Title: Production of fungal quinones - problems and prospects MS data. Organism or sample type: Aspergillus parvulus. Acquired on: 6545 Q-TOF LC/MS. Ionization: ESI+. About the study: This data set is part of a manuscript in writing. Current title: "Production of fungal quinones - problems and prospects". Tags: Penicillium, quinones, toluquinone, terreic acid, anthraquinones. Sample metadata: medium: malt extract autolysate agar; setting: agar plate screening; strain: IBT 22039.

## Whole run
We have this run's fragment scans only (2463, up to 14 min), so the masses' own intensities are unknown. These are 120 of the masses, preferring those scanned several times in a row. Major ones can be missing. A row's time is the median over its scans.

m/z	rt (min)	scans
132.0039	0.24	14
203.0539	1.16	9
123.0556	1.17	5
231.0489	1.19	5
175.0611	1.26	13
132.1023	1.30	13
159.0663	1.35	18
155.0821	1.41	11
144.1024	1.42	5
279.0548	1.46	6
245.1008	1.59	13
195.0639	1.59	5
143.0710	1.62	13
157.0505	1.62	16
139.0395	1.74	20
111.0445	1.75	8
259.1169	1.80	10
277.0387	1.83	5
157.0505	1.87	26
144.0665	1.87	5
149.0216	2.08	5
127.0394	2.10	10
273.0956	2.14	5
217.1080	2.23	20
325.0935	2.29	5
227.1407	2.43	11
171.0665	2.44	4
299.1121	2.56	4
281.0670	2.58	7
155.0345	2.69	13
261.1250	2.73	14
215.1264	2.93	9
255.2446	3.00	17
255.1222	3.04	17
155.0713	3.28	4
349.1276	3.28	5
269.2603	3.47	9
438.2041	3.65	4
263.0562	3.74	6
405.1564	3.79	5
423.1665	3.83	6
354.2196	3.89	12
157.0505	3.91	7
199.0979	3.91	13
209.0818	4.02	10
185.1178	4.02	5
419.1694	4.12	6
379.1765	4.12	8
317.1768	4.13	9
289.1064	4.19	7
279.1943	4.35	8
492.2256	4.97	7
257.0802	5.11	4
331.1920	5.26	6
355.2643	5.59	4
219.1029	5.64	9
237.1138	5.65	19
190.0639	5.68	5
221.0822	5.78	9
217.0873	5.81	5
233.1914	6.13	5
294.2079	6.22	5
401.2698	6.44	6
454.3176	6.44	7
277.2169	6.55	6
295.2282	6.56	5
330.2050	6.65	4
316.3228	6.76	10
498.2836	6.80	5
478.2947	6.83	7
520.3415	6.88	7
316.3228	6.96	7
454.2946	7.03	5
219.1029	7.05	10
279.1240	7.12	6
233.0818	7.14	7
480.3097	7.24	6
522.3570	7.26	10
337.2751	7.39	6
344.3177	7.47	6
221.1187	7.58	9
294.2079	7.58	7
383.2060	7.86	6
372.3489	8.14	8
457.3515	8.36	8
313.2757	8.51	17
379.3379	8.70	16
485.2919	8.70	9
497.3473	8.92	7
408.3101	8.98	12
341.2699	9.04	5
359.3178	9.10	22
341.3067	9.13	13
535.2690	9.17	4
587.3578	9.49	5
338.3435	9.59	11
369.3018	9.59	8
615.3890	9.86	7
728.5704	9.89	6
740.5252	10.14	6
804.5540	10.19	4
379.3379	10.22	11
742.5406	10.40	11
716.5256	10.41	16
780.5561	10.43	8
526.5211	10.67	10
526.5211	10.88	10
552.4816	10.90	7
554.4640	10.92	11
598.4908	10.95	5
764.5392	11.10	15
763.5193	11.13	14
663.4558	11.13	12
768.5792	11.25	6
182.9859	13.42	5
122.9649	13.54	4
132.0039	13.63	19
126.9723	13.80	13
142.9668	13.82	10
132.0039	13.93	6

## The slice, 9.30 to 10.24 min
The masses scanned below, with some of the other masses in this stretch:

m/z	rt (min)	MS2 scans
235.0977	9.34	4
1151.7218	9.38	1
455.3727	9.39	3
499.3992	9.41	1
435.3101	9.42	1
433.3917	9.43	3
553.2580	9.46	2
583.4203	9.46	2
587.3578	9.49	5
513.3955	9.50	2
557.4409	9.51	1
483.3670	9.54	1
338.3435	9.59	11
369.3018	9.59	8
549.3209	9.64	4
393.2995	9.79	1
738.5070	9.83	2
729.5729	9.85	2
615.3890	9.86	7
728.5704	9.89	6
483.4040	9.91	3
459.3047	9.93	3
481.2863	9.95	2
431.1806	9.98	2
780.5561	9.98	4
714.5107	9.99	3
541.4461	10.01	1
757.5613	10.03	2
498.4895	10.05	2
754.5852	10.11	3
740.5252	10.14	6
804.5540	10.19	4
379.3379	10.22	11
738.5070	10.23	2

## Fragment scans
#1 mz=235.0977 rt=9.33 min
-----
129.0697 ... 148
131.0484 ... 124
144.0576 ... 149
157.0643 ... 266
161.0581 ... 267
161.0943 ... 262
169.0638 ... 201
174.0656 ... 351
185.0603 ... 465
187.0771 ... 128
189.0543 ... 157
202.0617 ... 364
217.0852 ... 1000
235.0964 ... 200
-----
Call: Ion C13H15O4+, likely [M+H]+ of C13H14O4; structure open. Estimated probability 0.78.
Assigned peaks: 129.0697: C10H9+; 131.0484: C9H7O+; 157.0643: C11H9O+ (loss of C2H6O3); 161.0581: C10H9O2+ (loss of C3H6O2); 161.0943: C11H13O+ (loss of C2H2O3); 169.0638: C12H9O+; 174.0656: C11H10O2+•; 189.0543: C11H9O3+ (loss of C2H6O); 202.0617: C12H10O3+•; 217.0852: C13H13O3+ (loss of H2O); 235.0964: C13H15O4+ precursor

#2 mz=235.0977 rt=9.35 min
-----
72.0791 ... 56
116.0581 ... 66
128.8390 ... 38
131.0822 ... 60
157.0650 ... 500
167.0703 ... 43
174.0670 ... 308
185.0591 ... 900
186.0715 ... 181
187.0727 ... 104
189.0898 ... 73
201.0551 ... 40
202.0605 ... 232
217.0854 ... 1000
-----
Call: Ion C13H15O4+, likely [M+H]+ of C13H14O4; structure open. This scan alone may not settle the call. Estimated probability 0.90.
Assigned peaks: 174.0670: C11H10O2+•; 185.0591: C12H9O2+; 189.0898: C12H13O2+ (loss of CH2O2); 202.0605: C12H10O3+•; 217.0854: C13H13O3+ (loss of H2O)

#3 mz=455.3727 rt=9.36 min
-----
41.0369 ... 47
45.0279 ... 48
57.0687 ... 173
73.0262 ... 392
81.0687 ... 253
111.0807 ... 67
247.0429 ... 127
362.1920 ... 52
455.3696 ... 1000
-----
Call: Best ion formula, uncertain: C25H52NaO5+. This ion alone may not settle the call.

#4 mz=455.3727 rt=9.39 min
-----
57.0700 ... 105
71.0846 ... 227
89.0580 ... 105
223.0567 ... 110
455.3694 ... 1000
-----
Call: Ion C25H52NaO5+, likely [M+Na]+ of C25H52O5; structure open. Estimated probability 0.81. Likely class: Organooxygen compounds. This ion alone may not settle the call.
Assigned peaks: 57.0700: C4H9+; 71.0846: C5H11+; 455.3694: C25H52NaO5+ precursor

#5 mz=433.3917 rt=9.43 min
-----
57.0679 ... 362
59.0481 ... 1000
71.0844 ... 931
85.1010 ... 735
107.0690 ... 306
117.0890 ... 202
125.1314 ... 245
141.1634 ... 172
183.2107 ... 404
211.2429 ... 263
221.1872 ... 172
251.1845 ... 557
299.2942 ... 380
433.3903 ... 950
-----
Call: Comes out with scan 4, and the two masses fit one molecule, C25H52O5, as [M+Na]+ there and [M+H]+ here. Without that clue: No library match. Formula candidates: C25H53O5+, score 0.60. Top candidate: [M+H]+ of C25H52O5. Under C25H53O5+: assigned product ions: 251.1845 C12H27O5+, 141.1634 C10H21+, 125.1314 C9H17+, 107.0690 C4H11O3+, 85.1010 C6H13+, 71.0844 C5H11+, 59.0481 C3H7O+.

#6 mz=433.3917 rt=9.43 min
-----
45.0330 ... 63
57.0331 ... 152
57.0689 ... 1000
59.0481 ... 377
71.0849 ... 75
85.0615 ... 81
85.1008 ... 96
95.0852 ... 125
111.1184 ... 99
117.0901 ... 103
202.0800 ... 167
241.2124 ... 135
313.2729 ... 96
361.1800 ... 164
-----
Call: Comes out with scan 4, and together they fit one molecule, C25H52O5, as [M+Na]+ there and [M+H]+ here. That would make the ion C25H53O5+.
Possible structures for C25H52O5 [M+H]+ (probability): 13% CCCCCCCCCCCCCOCC(C)OCC(C)OCC(C)OCC(C)O (in silico); 87% something else
Assigned peaks: 45.0330: C2H5O+; 57.0331: C3H5O+; 57.0689: C4H9+; 59.0481: C3H7O+; 71.0849: C5H11+; 85.1008: C6H13+; 95.0852: C7H11+; 117.0901: C6H13O2+

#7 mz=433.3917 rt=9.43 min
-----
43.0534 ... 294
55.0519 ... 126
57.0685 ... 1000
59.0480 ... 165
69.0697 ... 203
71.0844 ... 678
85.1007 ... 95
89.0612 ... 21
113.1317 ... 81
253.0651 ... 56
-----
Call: Elutes with scan 4, and together they fit one molecule, C25H52O5, as [M+Na]+ there and [M+H]+ here. The ion is then C25H53O5+.
Possible structures for C25H52O5 [M+H]+ (probability): 16% CCCCCCCCCCCCCOCC(C)OCC(C)OCC(C)OCC(C)O (in silico); 84% something else
Assigned peaks: 43.0534: C3H7+; 59.0480: C3H7O+; 69.0697: C5H9+; 71.0844: C5H11+; 85.1007: C6H13+; 113.1317: C8H17+

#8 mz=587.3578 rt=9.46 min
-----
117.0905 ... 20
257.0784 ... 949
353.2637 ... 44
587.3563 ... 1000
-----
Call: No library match. Formula candidates: C32H52NaO8+, score 0.28.

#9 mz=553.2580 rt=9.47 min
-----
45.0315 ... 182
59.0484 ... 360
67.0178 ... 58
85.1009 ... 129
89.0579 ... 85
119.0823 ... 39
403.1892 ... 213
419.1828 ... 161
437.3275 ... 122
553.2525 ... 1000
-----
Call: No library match. No formula scored well. Fragments with one fitting formula: 85.1009 C6H13+, 67.0178 C4H3O+, 59.0484 C3H7O+.

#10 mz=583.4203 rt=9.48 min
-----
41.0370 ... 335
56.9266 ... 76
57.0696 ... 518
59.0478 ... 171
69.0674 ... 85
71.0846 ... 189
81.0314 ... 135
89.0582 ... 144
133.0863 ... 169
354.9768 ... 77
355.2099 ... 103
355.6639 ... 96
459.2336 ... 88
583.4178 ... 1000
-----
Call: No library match. No formula scored well. Fragments with one fitting formula: 71.0846 C5H11+, 57.0696 C4H9+.

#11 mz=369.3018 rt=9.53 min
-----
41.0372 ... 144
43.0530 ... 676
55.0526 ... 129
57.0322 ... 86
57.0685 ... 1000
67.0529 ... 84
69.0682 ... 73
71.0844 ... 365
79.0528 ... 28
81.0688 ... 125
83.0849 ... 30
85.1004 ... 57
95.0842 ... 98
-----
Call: Ion formula C22H41O4+; adduct and structure open. This scan alone may not settle the call.

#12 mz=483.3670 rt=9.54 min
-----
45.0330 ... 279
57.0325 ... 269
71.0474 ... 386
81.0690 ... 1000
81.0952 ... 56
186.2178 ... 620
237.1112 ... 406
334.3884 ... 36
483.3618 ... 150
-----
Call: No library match. No formula scored well. Fragments with one fitting formula: 81.0690 C6H9+, 57.0325 C3H5O+, 45.0330 C2H5O+.

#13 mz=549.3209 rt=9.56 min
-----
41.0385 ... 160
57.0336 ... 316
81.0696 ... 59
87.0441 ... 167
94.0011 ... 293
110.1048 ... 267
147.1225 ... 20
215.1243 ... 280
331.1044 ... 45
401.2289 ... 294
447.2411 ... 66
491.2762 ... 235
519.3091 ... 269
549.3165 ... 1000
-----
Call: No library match. No formula scored well. Fragments with one fitting formula: 147.1225 C5H15N4O+, 87.0441 C4H7O2+, 81.0696 C6H9+, 57.0336 C3H5O+, 41.0385 C3H5+.

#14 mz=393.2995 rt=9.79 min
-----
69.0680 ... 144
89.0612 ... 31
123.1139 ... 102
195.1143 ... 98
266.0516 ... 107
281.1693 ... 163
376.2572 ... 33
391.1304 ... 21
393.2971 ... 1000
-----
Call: [M+Na]+ of C22H42O4; best candidate, uncertain: Di(2-ethylhexyl) adipate, CCCCC(CC)COC(=O)CCCCC(=O)OCC(CC)CCCC.

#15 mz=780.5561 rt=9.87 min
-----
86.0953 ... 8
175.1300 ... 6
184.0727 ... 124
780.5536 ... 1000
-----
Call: Ion C44H79NO8P+, likely [M+H]+ of C44H78NO8P; structure open. Estimated probability 0.87. Likely class: Glycerophospholipids.
Assigned peaks: 86.0953: C5H12N+; 184.0727: C5H15NO4P+; 780.5536: C44H79NO8P+ precursor

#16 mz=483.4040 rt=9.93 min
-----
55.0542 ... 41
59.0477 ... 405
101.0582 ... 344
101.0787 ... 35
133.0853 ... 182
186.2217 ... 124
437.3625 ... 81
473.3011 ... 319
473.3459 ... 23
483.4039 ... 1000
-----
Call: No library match. No formula scored well. Fragments with one fitting formula: 133.0853 C6H13O3+, 55.0542 C4H7+. Commonly read as 133.0853 (polyethylene glycol unit), though other structures fit.

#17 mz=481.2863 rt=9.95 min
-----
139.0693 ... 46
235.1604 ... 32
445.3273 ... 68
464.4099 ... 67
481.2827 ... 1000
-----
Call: Best ion formula, uncertain: C28H43NaO3P+. This ion alone may not settle the call.

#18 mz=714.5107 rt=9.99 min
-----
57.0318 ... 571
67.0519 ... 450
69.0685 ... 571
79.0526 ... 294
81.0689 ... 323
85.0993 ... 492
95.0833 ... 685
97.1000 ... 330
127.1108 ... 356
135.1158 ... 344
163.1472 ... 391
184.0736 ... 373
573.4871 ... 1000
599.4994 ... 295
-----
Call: Ion formula C39H73NO8P+; adduct and structure open. Estimated probability 0.99. Likely class: Glycerophospholipids.
Assigned peaks: 69.0685: C5H9+; 81.0689: C6H9+; 97.1000: C7H13+; 127.1108: C8H15O+; 135.1158: C10H15+; 163.1472: C12H19+; 573.4871: C37H65O4+

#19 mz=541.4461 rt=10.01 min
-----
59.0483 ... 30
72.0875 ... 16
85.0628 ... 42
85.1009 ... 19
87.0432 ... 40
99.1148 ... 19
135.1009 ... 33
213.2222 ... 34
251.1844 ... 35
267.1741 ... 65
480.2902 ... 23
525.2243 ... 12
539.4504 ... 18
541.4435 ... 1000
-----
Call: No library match. No formula scored well. Fragments with one fitting formula: 135.1009 C6H15O3+, 87.0432 C4H7O2+, 85.1009 C6H13+, 59.0483 C3H7O+.

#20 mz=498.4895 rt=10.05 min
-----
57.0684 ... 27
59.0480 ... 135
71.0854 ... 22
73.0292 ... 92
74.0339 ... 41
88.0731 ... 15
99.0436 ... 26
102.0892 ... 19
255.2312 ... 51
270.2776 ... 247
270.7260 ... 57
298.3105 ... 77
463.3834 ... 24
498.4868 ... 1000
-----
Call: Best ion formula, uncertain: C31H64NO3+. Estimated probability 0.61.
Assigned peaks: 59.0480: C3H7O+; 71.0854: C5H11+; 99.0436: C5H7O2+; 255.2312: C16H31O2+; 270.2776: C17H36NO+; 498.4868: C31H64NO3+ precursor

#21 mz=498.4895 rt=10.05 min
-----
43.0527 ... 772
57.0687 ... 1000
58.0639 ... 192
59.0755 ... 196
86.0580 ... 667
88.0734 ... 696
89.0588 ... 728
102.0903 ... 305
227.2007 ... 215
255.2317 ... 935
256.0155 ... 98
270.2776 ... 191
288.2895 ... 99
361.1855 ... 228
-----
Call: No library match. No formula scored well. Fragments with one fitting formula: 89.0588 C4H9O2+, 58.0639 C3H8N+, 57.0687 C4H9+. Commonly read as 89.0588 (polyethylene glycol unit), though other structures fit.

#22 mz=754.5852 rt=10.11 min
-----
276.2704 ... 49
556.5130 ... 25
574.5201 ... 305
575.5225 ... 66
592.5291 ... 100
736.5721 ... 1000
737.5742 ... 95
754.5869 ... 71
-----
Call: Best ion formula, uncertain: C43H80NO9+. This scan alone may not settle the call.

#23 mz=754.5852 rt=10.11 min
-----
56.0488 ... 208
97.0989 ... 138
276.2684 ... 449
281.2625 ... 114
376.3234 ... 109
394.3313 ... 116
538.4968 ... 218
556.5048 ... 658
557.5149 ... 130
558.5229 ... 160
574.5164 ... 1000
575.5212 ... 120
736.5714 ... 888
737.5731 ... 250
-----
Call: Lipid HexCer 37:3;O3 (C43H79NO9, [M+H]+); chains and positions are not fixed. Estimated probability 0.93.
Assigned peaks: 56.0488: C3H6N+; 556.5048: C37H66NO2+; 557.5149: C37H67NO2+•; 558.5229: C37H68NO2+; 574.5164: C37H68NO3+; 736.5714: C43H78NO8+ (loss of H2O)

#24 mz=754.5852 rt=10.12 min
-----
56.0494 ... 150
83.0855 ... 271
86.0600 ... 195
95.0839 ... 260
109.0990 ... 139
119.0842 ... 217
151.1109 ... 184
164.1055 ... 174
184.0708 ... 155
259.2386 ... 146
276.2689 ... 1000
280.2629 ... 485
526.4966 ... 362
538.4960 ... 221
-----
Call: Best ion formula, uncertain: C43H80NO9+.

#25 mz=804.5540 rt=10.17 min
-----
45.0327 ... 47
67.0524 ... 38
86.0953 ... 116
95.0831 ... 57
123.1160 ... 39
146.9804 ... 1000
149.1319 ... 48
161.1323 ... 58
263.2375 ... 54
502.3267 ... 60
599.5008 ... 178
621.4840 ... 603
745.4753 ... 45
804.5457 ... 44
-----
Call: C44H80NO8P, [M+Na]+: PC 36:4 or an isomer (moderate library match). Sum composition; the individual chains are not resolved. Class: phosphatidylcholine.
Assigned peaks: 86.0953: C5H12N+; 123.1160: C9H15+; 146.9804: C2H5NaO4P+; 161.1323: C12H17+; 599.5008: C39H67O4+; 745.4753: C41H71NaO8P+ (loss of C3H9N); 804.5457: C44H80NNaO8P+ precursor

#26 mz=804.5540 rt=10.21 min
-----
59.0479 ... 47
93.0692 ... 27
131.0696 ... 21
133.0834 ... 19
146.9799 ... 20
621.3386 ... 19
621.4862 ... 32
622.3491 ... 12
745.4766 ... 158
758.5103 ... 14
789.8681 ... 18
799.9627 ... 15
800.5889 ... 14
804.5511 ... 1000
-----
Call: Likely the lipid PC 36:4 (C44H80NO8P, [M+Na]+). Estimated probability 0.77.
Assigned peaks: 59.0479: C3H7O+; 93.0692: C7H9+; 131.0696: C6H11O3+; 146.9799: C2H5NaO4P+; 621.3386: C31H53NNaO8P+•; 621.4862: C41H65O4+; 745.4766: C41H71NaO8P+ (loss of C3H9N); 804.5511: C44H80NNaO8P+ precursor

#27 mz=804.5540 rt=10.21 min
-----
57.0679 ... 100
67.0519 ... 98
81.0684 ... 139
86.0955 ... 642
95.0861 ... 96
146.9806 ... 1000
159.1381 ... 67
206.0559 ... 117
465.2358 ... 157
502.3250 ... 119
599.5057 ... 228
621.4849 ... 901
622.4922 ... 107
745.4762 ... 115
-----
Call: A weak lead: PC 36:4, C44H80NO8P, [M+Na]+. Estimated probability 0.57.
Assigned peaks: 81.0684: C6H9+; 86.0955: C5H12N+; 146.9806: C2H5NaO4P+; 621.4849: C41H65O4+; 745.4762: C41H71NaO8P+ (loss of C3H9N)

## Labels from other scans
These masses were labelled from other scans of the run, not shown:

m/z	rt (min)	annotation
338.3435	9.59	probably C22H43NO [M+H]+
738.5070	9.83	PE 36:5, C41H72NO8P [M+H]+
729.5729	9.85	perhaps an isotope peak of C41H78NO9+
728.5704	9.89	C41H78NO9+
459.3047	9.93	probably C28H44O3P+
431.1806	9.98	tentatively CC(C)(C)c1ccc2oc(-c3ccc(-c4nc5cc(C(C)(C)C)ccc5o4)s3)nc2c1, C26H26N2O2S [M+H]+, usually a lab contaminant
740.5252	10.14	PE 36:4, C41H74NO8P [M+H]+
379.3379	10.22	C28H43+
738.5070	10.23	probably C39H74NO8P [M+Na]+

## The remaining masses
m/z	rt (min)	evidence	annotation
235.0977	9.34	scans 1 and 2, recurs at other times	probably C13H14O4 [M+H]+ (perhaps background, or a peak's tail)
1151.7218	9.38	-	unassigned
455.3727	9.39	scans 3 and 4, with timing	probably [M+Na]+ of the molecule that gives 433.3917 (C25H52O5)
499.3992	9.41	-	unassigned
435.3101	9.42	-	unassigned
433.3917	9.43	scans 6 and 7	probably C25H52O5 [M+H]+
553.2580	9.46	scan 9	unassigned
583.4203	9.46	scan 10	unassigned
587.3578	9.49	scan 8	unassigned
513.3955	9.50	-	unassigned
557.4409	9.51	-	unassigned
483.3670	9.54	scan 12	unassigned
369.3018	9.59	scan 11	probably C22H41O4+
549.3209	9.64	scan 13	unassigned
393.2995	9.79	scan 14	tentatively Di(2-ethylhexyl) adipate, C22H42O4 [M+Na]+, usually a lab contaminant
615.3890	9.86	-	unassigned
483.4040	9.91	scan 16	unassigned
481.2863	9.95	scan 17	tentatively C28H43NaO3P+
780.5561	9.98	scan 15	probably C44H78NO8P [M+H]+
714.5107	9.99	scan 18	C39H73NO8P+
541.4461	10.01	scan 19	unassigned
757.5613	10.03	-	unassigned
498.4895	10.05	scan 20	tentatively C31H64NO3+
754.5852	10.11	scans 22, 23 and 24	HexCer 37:3;O3, C43H79NO9 [M+H]+
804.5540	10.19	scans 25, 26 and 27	likely PC 36:4, C44H80NO8P [M+Na]+

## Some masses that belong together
- At 9.43 min, 2 masses probably come from one molecule, C25H52O5: 433.3917 [M+H]+ and 455.3727 [M+Na]+.